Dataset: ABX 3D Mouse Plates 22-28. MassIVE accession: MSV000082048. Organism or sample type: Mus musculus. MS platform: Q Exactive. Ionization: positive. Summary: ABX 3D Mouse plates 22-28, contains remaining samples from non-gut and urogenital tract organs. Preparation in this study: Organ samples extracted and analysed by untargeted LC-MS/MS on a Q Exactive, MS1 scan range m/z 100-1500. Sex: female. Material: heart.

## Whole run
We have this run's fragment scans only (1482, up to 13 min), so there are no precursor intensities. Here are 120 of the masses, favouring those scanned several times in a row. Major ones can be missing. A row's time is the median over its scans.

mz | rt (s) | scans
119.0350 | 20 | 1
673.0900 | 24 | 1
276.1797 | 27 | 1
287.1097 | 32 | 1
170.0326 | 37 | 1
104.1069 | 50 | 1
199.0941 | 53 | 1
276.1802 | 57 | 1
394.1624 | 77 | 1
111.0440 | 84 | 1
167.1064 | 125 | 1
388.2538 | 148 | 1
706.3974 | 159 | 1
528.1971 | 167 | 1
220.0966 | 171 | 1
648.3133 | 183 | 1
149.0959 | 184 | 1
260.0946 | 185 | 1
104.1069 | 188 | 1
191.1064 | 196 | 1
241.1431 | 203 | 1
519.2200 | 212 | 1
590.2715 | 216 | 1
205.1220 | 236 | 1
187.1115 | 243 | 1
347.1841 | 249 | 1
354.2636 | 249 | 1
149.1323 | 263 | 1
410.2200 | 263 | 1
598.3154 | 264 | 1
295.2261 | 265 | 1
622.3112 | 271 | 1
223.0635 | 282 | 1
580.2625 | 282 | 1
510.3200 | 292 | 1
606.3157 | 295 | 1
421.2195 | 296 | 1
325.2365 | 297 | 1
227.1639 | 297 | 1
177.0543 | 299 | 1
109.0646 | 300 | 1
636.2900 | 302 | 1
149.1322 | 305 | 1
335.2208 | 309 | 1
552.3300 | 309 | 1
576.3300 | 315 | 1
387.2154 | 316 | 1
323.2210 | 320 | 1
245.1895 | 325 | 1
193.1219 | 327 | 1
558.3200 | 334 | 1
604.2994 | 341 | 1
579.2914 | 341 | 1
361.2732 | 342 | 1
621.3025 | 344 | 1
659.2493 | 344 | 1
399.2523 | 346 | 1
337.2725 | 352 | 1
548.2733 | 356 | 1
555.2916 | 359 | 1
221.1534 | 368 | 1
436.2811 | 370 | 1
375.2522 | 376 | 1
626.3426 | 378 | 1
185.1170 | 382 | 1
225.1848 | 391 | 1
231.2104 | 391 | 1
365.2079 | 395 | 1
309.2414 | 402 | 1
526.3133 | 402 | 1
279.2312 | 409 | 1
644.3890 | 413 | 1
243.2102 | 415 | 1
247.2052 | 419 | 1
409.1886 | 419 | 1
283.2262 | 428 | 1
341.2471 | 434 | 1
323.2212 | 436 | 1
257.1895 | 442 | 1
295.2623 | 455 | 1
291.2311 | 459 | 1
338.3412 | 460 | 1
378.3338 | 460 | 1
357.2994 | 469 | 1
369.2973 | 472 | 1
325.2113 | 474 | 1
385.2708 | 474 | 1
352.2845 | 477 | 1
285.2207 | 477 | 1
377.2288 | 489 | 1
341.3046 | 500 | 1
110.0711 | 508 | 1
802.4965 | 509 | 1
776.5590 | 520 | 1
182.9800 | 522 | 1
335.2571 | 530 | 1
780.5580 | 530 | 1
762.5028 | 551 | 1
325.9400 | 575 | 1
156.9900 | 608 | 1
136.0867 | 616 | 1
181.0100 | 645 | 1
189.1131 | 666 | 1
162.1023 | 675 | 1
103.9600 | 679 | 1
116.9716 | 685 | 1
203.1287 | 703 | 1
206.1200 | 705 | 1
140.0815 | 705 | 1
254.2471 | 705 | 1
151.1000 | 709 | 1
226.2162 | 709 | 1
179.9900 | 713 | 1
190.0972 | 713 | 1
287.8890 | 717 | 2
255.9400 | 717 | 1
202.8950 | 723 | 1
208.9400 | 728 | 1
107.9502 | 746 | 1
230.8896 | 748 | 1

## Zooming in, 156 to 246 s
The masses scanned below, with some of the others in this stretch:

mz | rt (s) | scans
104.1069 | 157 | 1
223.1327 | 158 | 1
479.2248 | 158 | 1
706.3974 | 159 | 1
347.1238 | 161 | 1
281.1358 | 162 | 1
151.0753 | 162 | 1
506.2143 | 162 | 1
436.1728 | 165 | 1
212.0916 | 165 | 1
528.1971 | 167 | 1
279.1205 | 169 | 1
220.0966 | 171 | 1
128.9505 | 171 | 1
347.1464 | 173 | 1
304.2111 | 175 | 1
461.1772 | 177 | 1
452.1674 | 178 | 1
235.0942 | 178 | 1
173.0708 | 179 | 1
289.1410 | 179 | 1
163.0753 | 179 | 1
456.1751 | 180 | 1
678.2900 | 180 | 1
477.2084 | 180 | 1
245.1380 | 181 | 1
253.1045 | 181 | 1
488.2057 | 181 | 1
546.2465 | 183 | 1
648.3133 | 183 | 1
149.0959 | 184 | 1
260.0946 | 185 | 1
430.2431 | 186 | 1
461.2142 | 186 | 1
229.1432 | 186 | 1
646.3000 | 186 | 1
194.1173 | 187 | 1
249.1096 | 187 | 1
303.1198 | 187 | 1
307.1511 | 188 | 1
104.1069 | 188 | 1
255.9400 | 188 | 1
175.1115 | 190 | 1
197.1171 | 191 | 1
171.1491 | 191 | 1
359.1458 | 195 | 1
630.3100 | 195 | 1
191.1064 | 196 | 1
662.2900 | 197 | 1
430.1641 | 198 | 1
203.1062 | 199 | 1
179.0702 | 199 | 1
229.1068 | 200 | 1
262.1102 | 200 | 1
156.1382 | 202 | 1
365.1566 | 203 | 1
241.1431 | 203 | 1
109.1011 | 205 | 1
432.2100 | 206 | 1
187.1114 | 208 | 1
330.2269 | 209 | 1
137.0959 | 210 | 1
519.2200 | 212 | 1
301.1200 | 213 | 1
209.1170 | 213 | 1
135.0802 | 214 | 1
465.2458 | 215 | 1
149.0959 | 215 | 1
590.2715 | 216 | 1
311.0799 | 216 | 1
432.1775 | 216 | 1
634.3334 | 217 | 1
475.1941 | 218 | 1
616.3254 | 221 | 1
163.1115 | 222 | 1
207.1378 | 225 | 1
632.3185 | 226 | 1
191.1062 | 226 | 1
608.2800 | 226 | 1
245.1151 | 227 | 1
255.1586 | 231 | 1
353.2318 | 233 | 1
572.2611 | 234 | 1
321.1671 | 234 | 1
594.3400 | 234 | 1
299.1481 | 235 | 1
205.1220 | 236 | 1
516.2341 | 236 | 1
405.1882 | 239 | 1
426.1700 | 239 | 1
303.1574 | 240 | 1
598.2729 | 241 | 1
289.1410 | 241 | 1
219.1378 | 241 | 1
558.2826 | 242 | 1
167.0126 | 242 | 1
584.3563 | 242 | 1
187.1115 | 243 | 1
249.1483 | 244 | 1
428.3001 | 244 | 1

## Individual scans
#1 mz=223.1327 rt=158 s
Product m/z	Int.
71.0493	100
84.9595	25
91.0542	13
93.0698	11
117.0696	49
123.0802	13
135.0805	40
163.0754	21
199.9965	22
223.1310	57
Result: Ranked ion formulas (unconfirmed): C13H19O3+ 0.86. If C13H19O3+: assigned ions: 163.0754 C10H11O2+, 135.0805 C9H11O+, 123.0802 C8H11O+, 117.0696 C9H9+, 93.0698 C7H9+, 91.0542 C7H7+, 71.0493 C4H7O+.

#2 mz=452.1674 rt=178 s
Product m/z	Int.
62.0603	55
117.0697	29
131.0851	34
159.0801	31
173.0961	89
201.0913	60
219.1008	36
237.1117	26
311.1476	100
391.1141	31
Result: Low-mass fragments fit 131.0851 C10H11+, 117.0697 C9H9+, 62.0603 C2H8NO+. Ranked ion formulas (unconfirmed): C18H31NO10P+ 0.31; C23H27NNaO7+ 0.20.

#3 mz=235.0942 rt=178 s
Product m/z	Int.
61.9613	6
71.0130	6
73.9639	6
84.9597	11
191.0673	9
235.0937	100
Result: Tentative composition C11H16NaO4+. This scan alone may not settle the call.

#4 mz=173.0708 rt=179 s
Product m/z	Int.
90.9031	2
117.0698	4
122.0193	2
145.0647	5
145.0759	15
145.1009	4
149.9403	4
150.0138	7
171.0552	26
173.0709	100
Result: Composition C10H9N2O+; not identified further.

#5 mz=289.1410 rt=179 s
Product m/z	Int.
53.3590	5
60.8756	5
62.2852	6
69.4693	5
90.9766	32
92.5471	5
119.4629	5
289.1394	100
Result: Tentative composition C15H22NaO4+. This scan alone may not settle the call.

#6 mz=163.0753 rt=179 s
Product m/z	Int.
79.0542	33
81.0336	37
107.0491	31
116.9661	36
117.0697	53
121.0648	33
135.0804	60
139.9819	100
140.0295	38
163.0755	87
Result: Composition C10H11O2+; not identified further. This scan alone may not settle the call.
Assigned peaks:
  79.0542: C6H7+ (loss of C4H4O2)
  81.0336: C5H5O+ (loss of C5H6O)
  107.0491: C7H7O+ (loss of C3H4O)
  117.0697: C9H9+ (loss of CH2O2)
  121.0648: C8H9O+ (loss of C2H2O)
  135.0804: C9H11O+ (loss of CO)
  163.0755: precursor

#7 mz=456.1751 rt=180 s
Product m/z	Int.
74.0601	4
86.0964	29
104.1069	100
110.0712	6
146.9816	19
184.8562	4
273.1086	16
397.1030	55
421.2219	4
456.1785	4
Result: Mass differences fit C3H9N to 397.1030. Low-mass fragments fit 110.0712 C5H8N3+, 104.1069 C5H14NO+, 86.0964 C5H12N+. Often a marker: 104.1069 (choline), 86.0964 (leucine or isoleucine immonium); isomers are possible. Ranked ion formulas (unconfirmed): C23H26N3O7+ 0.45.

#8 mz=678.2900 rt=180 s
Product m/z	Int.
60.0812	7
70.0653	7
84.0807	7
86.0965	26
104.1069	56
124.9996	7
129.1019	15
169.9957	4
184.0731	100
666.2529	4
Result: Low-mass fragments fit 129.1019 C6H13N2O+, 104.1069 C5H14NO+, 86.0965 C5H12N+, 84.0807 C5H10N+, 70.0653 C4H8N+, 60.0812 C3H10N+. Often a marker: 104.1069 (choline); isomers are possible.

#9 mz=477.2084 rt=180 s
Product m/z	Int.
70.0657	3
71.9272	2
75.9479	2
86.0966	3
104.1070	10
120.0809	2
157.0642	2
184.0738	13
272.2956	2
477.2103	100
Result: Low-mass fragments fit 120.0809 C8H10N+, 104.1070 C5H14NO+, 86.0966 C5H12N+, 70.0657 C4H8N+. Often a marker: 104.1070 (choline), 70.0657 (proline immonium); isomers are possible.

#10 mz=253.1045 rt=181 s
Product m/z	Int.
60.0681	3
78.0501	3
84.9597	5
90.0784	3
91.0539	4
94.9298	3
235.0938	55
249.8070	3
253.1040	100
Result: Tentative composition C11H18NaO5+. This scan alone may not settle the call.
Assigned peaks:
  91.0539: C7H7+
  235.0938: C11H16NaO4+ (loss of H2O)
  253.1040: precursor

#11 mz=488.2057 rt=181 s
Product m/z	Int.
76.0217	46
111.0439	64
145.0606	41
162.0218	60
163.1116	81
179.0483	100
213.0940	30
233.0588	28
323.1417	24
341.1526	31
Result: Tentative composition C21H34N3O8S+.
Assigned peaks:
  76.0217: C2H6NS+
  111.0439: C6H7O2+
  145.0606: C5H9N2O3+
  162.0218: C5H8NO3S+
  163.1116: C11H15O+
  213.0940: C11H17O2S+
  323.1417: C16H23N2O3S+ (loss of C5H11NO5)
  341.1526: C16H25N2O4S+ (loss of C5H9NO4)

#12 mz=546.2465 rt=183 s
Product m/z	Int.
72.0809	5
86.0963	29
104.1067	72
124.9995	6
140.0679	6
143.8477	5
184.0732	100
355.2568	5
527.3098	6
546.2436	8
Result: Low-mass fragments fit 104.1067 C5H14NO+, 86.0963 C5H12N+. Often a marker: 104.1067 (choline); isomers are possible.

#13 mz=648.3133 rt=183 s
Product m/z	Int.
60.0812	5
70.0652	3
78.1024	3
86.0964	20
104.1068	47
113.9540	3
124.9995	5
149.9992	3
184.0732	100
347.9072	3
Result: Tentative composition C28H52NNaO12P+. Another ion of the same compound would help confirm this.
Assigned peaks:
  60.0812: C3H10N+
  86.0964: C5H12N+
  104.1068: C5H14NO+

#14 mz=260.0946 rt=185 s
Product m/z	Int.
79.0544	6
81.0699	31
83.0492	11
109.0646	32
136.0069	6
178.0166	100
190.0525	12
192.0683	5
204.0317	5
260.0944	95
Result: Ranked ion formulas (unconfirmed): C11H18NO4S+ 0.62. If right, neutral C11H17NO4S, [M+H]+. If C11H18NO4S+: assigned ions: 204.0317 C7H10NO4S+, 192.0683 C7H14NO3S+, 190.0525 C7H12NO3S+, 178.0166 C5H8NO4S+, 136.0069 C3H6NO3S+, 109.0646 C7H9O+, 83.0492 C5H7O+, 81.0699 C6H9+, 79.0544 C6H7+.

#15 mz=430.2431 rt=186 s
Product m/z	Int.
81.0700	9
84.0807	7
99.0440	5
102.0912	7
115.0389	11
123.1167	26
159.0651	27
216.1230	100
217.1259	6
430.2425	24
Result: Likely COC(=O)CCC(=O)OCCN1C(C)(C)CC(OC(=O)CCC(=O)OC)CC1(C)C (C21H35NO8, [M+H]+).
Assigned peaks:
  81.0700: C6H9+
  84.0807: C5H10N+ tetrahydropyridinium (piperidine type)
  99.0440: C5H7O2+
  102.0912: C5H12NO+
  115.0389: C5H7O3+ (*C(=O)CCC(=O)OC)
  123.1167: C9H15+
  159.0651: C7H11O4+ (*CCOC(=O)CCC(=O)OC)
  216.1230: C10H18NO4+
  430.2425: precursor
Chance of each structure for C21H35NO8 [M+H]+:
  COC(=O)CCC(=O)OCCN1C(C)(C)CC(OC(=O)CCC(=O)OC)CC1(C)C: 78%
  none of these: 22%

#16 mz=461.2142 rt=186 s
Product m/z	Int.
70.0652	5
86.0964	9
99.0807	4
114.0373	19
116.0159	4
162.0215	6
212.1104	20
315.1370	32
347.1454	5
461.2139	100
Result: Low-mass fragments fit 99.0807 C6H11O+, 86.0964 C5H12N+, 70.0652 C4H8N+. Often a marker: 86.0964 (leucine or isoleucine immonium); isomers are possible.

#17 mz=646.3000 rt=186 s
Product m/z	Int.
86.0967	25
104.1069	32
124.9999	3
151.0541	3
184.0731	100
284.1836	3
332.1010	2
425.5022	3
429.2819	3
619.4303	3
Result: Low-mass fragments fit 104.1069 C5H14NO+, 86.0967 C5H12N+. Often a marker: 104.1069 (choline); isomers are possible.

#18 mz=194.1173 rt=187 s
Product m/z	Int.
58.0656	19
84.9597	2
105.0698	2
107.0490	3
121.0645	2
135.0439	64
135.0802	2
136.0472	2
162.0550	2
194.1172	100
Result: Tentatively (4-carboxyphenyl)methyl-trimethylazanium, C[N+](C)(C)Cc1ccc(C(=O)O)cc1 (C11H16NO2, [M]+).
Assigned peaks:
  58.0656: C3H8N+ (loss of C8H8O2)
  107.0490: C7H7O+ (loss of C4H9NO)
  135.0439: C8H7O2+ (loss of C3H9N)
  194.1172: precursor
Chance of each structure for C11H16NO2 [M]+:
  (4-carboxyphenyl)methyl-trimethylazanium, C[N+](C)(C)Cc1ccc(C(=O)O)cc1: 57%
  (3-carboxyphenyl)methyl-trimethylazanium, C[N+](C)(C)Cc1cccc(C(=O)O)c1: 6%
  none of these: 37%

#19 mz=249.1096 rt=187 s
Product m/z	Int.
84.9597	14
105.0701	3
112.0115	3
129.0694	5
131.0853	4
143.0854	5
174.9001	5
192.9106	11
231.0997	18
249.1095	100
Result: Tentative composition C12H18NaO4+. This scan alone may not settle the call.

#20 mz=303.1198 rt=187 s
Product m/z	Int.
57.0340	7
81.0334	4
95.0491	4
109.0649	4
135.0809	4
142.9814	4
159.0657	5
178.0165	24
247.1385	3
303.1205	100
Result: Tentative composition C15H20NaO5+.
Assigned peaks:
  57.0340: C3H5O+
  81.0334: C5H5O+
  95.0491: C6H7O+
  109.0649: C7H9O+ (loss of C8H11NaO4)
  135.0809: C9H11O+ (loss of C6H9NaO4)
  159.0657: C7H11O4+ (loss of C8H9NaO)
  303.1205: precursor

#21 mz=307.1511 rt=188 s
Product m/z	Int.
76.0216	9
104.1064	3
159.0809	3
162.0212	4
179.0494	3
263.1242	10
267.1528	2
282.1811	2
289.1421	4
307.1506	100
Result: Composition C15H24NaO5+; not identified further.

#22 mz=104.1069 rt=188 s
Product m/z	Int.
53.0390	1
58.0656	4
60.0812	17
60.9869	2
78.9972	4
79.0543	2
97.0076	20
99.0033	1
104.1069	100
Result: Composition C5H14NO+; not identified further.

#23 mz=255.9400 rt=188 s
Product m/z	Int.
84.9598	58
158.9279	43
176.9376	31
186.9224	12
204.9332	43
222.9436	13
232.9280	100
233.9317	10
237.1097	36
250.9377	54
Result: Likely inorganic or metal-containing ion.

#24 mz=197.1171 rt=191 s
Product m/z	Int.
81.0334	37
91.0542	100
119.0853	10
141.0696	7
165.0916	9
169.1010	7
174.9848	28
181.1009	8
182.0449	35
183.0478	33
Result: Composition C11H17O3+; not identified further. This scan alone may not settle the call.
Assigned peaks:
  81.0334: C5H5O+ (loss of C6H12O2)
  91.0542: C7H7+ (loss of C4H10O3)
  119.0853: C9H11+ (loss of C2H6O3)
  165.0916: C10H13O2+ (loss of CH4O)

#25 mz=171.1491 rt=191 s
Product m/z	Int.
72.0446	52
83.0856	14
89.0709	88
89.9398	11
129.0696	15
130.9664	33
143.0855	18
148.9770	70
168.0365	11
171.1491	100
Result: Tentatively 3-Cyclohexyl-1,1-dimethylurea, CN(C)C(=O)NC1CCCCC1 (C9H18N2O, [M+H]+).

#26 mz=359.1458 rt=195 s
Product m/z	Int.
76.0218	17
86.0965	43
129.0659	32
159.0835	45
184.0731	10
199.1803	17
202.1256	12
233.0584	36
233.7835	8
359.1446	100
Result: Low-mass fragments fit 129.0659 C5H9N2O2+, 86.0965 C5H12N+.

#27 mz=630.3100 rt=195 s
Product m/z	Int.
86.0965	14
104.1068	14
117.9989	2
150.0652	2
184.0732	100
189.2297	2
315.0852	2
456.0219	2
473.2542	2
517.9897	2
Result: Low-mass fragments fit 104.1068 C5H14NO+, 86.0965 C5H12N+. Ranked ion formulas (unconfirmed): C30H48NO13+ 0.60.

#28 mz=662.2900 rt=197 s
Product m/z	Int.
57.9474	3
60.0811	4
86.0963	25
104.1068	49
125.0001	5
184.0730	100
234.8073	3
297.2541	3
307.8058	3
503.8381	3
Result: Low-mass fragments fit 104.1068 C5H14NO+, 86.0963 C5H12N+. Often a marker: 104.1068 (choline); isomers are possible. Ranked ion formulas (unconfirmed): C35H45NNaO10+ 0.12.

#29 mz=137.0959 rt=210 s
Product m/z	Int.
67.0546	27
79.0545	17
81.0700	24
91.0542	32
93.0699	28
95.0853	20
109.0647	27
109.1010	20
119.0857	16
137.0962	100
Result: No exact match. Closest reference: 6-[(2Z)-pent-2-en-1-yl]oxan-2-one, CCC=CCC1CCCC(=O)O1 ([M+H-H2O]+ 151.1117), shifted by -14.0157 (-CH2). That gives C9H13O+. Treat the relationship as a lead only.
Assigned peaks:
  67.0546: C5H7+ (loss of C4H6O)
  79.0545: C6H7+ (loss of C3H6O)
  81.0700: C6H9+ (loss of C3H4O)
  91.0542: C7H7+ (loss of C2H6O)
  93.0699: C7H9+ (loss of C2H4O)
  95.0853: C7H11+ (loss of C2H2O)
  109.0647: C7H9O+ (loss of C2H4)
  109.1010: C8H13+ (loss of CO)
  119.0857: C9H11+ (loss of H2O)
  137.0962: precursor

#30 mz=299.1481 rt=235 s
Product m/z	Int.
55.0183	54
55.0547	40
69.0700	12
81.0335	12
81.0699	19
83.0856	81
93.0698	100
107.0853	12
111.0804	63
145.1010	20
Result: Composition C15H23O6+; not identified further.
Assigned peaks:
  55.0183: C3H3O+
  55.0547: C4H7+
  69.0700: C5H9+
  81.0335: C5H5O+
  81.0699: C6H9+
  83.0856: C6H11+
  93.0698: C7H9+
  107.0853: C8H11+ (loss of C7H12O6)
  111.0804: C7H11O+ (loss of C8H12O5)
  145.1010: C11H13+ (loss of C4H10O6)

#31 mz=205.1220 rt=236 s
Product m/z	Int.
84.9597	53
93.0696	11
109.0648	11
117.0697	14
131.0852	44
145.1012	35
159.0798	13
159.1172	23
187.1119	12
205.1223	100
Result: Composition C13H17O2+; not identified further.
Assigned peaks:
  93.0696: C7H9+ (loss of C6H8O2)
  109.0648: C7H9O+ (loss of C6H8O)
  117.0697: C9H9+ (loss of C4H8O2)
  131.0852: C10H11+ (loss of C3H6O2)
  145.1012: C11H13+ (loss of C2H4O2)
  159.0798: C11H11O+ (loss of C2H6O)
  159.1172: C12H15+ (loss of CH2O2)
  187.1119: C13H15O+ (loss of H2O)
  205.1223: precursor

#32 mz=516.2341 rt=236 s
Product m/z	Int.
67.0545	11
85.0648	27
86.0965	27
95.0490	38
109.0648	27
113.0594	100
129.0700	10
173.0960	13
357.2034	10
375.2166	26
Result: Mass differences fit C2H8NO4P to 375.2166. Ranked ion formulas (unconfirmed): C24H39NO9P+ 0.65. If C24H39NO9P+: assigned product ions: 375.2166 C22H31O5+, 357.2034 C15H34O7P+, 173.0960 C12H13O+, 129.0700 C10H9+, 113.0594 C6H9O2+, 109.0648 C7H9O+, 95.0490 C6H7O+, 86.0965 C5H12N+, 85.0648 C5H9O+, 67.0545 C5H7+.

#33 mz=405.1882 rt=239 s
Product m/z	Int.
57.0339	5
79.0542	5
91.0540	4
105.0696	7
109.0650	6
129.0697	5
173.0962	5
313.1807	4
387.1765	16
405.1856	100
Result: Tentative composition C20H30NaO7+.
Assigned peaks:
  57.0339: C3H5O+
  79.0542: C6H7+
  91.0540: C7H7+
  105.0696: C8H9+
  109.0650: C7H9O+
  129.0697: C10H9+
  173.0962: C12H13O+
  313.1807: C20H25O3+
  387.1765: C20H28NaO6+ (loss of H2O)
  405.1856: precursor

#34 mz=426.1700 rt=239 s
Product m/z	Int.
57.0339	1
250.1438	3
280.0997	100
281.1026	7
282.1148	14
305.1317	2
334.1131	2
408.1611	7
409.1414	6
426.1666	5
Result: Tentative composition C19H28N3O6S+.
Assigned peaks:
  280.0997: C14H18NO3S+ (loss of C5H10N2O3)
  282.1148: C14H20NO3S+ (loss of C5H8N2O3)
  409.1414: C19H25N2O6S+ (loss of NH3)
  426.1666: precursor
Chance of each structure for C19H27N3O6S [M+H]+:
  NC(CCC(=O)NC(CSCCCc1ccccc1)C(=O)NCC(=O)O)C(=O)O: 18%
  none of these: 82%

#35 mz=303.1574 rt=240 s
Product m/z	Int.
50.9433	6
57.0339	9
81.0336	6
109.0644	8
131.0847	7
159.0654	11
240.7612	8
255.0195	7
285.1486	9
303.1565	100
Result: Tentative composition C16H24NaO4+. This scan alone may not settle the call.
Assigned peaks:
  57.0339: C3H5O+
  81.0336: C5H5O+
  109.0644: C7H9O+ (loss of C9H15NaO3)
  131.0847: C10H11+ (loss of C6H13NaO4)
  159.0654: C7H11O4+ (loss of C9H13Na)
  303.1565: precursor

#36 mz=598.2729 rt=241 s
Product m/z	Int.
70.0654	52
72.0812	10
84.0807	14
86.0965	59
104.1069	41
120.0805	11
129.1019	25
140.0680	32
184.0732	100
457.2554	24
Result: Mass differences fit C2H8NO4P to 457.2554. Low-mass fragments fit 129.1019 C6H13N2O+, 120.0805 C8H10N+, 104.1069 C5H14NO+, 86.0965 C5H12N+, 84.0807 C5H10N+, 72.0812 C4H10N+, 70.0654 C4H8N+. Often a marker: 104.1069 (choline), 70.0654 (proline immonium); isomers are possible.

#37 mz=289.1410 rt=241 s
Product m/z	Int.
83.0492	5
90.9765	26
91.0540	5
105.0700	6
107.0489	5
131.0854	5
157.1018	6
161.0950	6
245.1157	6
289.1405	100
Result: Tentative composition C15H22NaO4+.

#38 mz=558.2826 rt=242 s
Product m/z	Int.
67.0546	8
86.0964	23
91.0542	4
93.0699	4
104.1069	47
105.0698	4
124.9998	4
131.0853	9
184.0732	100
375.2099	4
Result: Low-mass fragments fit 131.0853 C10H11+, 104.1069 C5H14NO+, 86.0964 C5H12N+, 67.0546 C5H7+. Often a marker: 104.1069 (choline); isomers are possible. Ranked ion formulas (unconfirmed): C27H45NO9P+ 0.37.

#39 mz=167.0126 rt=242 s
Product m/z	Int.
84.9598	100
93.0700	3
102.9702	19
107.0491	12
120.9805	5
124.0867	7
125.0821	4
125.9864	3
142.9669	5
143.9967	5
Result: Probably not a sample metabolite as such: calcium adduct ion, CaC5H7N2O2+.

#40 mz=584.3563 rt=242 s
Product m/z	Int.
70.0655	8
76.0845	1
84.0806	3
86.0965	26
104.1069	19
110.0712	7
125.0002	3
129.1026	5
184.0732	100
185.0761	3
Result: Low-mass fragments fit 129.1026 C6H13N2O+, 110.0712 C5H8N3+, 104.1069 C5H14NO+, 86.0965 C5H12N+, 70.0655 C4H8N+. Often a marker: 104.1069 (choline); isomers are possible.

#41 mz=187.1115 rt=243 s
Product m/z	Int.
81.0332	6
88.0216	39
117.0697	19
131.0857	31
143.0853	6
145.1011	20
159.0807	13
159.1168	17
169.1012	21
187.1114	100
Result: Composition C13H15O+; not identified further.
Assigned peaks:
  81.0332: C5H5O+ (loss of C8H10)
  117.0697: C9H9+ (loss of C4H6O)
  131.0857: C10H11+ (loss of C3H4O)
  143.0853: C11H11+ (loss of C2H4O)
  145.1011: C11H13+ (loss of C2H2O)
  159.0807: C11H11O+ (loss of C2H4)
  159.1168: C12H15+ (loss of CO)
  169.1012: C13H13+ (loss of H2O)
  187.1114: precursor

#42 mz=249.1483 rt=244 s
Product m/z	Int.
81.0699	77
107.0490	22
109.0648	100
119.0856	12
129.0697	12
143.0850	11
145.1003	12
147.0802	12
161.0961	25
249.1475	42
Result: Composition C15H21O3+; not identified further.
Assigned peaks:
  81.0699: C6H9+ (loss of C9H12O3)
  107.0490: C7H7O+ (loss of C8H14O2)
  109.0648: C7H9O+ (loss of C8H12O2)
  119.0856: C9H11+ (loss of C6H10O3)
  129.0697: C10H9+ (loss of C5H12O3)
  143.0850: C11H11+ (loss of C4H10O3)
  145.1003: C11H13+ (loss of C4H8O3)
  147.0802: C10H11O+ (loss of C5H10O2)
  161.0961: C11H13O+ (loss of C4H8O2)
  249.1475: precursor

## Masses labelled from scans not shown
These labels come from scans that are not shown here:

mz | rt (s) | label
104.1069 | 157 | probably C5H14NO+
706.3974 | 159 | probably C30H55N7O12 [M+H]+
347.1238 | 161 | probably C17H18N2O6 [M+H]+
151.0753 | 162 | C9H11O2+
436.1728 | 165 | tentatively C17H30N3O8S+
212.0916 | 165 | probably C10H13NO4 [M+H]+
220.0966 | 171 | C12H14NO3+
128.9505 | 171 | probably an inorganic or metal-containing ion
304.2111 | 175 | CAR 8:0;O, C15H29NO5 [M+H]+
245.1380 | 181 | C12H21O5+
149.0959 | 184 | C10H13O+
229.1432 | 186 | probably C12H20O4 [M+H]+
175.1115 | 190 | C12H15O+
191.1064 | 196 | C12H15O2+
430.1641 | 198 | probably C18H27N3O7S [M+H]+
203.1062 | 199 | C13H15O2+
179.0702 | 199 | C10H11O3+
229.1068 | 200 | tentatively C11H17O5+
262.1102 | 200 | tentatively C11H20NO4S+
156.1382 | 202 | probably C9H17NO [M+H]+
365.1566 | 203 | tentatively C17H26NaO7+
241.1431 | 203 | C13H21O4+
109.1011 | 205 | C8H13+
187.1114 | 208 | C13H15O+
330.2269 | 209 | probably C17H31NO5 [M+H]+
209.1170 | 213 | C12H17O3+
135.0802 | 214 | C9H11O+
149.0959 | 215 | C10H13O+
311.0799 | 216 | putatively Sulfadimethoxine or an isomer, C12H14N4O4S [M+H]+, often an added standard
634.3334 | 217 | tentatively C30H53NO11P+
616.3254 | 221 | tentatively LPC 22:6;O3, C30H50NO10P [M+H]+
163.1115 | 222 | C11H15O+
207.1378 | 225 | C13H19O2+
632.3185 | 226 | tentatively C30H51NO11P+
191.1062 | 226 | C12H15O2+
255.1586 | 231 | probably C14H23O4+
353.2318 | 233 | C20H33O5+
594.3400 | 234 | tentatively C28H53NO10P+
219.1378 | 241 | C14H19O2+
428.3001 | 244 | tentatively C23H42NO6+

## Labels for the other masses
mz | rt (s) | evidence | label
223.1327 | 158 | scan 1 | unlabelled
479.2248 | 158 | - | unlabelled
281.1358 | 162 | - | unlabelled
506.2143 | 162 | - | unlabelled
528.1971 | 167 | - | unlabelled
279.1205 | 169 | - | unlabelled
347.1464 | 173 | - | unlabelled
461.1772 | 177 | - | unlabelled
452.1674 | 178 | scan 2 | unlabelled
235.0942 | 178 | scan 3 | tentatively C11H16NaO4+
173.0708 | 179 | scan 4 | probably C10H9N2O+
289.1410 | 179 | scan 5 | tentatively C15H22NaO4+
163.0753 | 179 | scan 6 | probably C10H11O2+
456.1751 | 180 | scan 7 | unlabelled
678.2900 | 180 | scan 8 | unlabelled
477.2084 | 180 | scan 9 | unlabelled
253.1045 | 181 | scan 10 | tentatively C11H18NaO5+
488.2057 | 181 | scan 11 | tentatively C21H34N3O8S+
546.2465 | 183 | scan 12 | unlabelled
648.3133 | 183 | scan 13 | tentatively C28H52NNaO12P+
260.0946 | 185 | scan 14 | unlabelled
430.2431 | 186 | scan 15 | likely COC(=O)CCC(=O)OCCN1C(C)(C)CC(OC(=O)CCC(=O)OC)CC1(C)C, C21H35NO8 [M+H]+, usually a lab contaminant
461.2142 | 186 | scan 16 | unlabelled
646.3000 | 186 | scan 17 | unlabelled
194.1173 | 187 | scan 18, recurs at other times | tentatively (4-carboxyphenyl)methyl-trimethylazanium, C11H16NO2 [M]+, usually a lab contaminant (perhaps background, or a peak's tail)
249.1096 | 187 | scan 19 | tentatively C12H18NaO4+
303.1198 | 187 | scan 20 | tentatively C15H20NaO5+
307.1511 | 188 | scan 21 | probably C15H24NaO5+
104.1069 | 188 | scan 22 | probably C5H14NO+
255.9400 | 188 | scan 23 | probably an inorganic or metal-containing ion
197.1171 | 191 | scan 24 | probably C11H17O3+
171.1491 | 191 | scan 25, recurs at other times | tentatively 3-Cyclohexyl-1,1-dimethylurea, C9H18N2O [M+H]+ (perhaps background, or a peak's tail)
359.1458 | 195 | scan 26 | unlabelled
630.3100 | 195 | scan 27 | unlabelled
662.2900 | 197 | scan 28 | unlabelled
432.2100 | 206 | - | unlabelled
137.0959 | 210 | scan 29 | C9H13O+
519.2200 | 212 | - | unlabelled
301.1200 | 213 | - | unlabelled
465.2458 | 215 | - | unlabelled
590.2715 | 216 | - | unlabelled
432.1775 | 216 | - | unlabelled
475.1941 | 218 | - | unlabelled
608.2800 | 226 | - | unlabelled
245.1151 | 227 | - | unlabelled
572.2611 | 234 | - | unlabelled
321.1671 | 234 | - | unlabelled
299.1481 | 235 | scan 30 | C15H23O6+
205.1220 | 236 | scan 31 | C13H17O2+
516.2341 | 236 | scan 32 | unlabelled
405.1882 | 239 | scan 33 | tentatively C20H30NaO7+
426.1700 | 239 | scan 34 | tentatively C19H28N3O6S+
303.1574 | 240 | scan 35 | tentatively C16H24NaO4+
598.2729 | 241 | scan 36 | unlabelled
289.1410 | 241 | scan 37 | tentatively C15H22NaO4+
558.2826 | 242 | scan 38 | unlabelled
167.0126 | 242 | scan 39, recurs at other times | probably a calcium adduct ion (perhaps background, or a peak's tail)
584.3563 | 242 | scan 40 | unlabelled
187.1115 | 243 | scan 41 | C13H15O+
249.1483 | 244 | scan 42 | C15H21O3+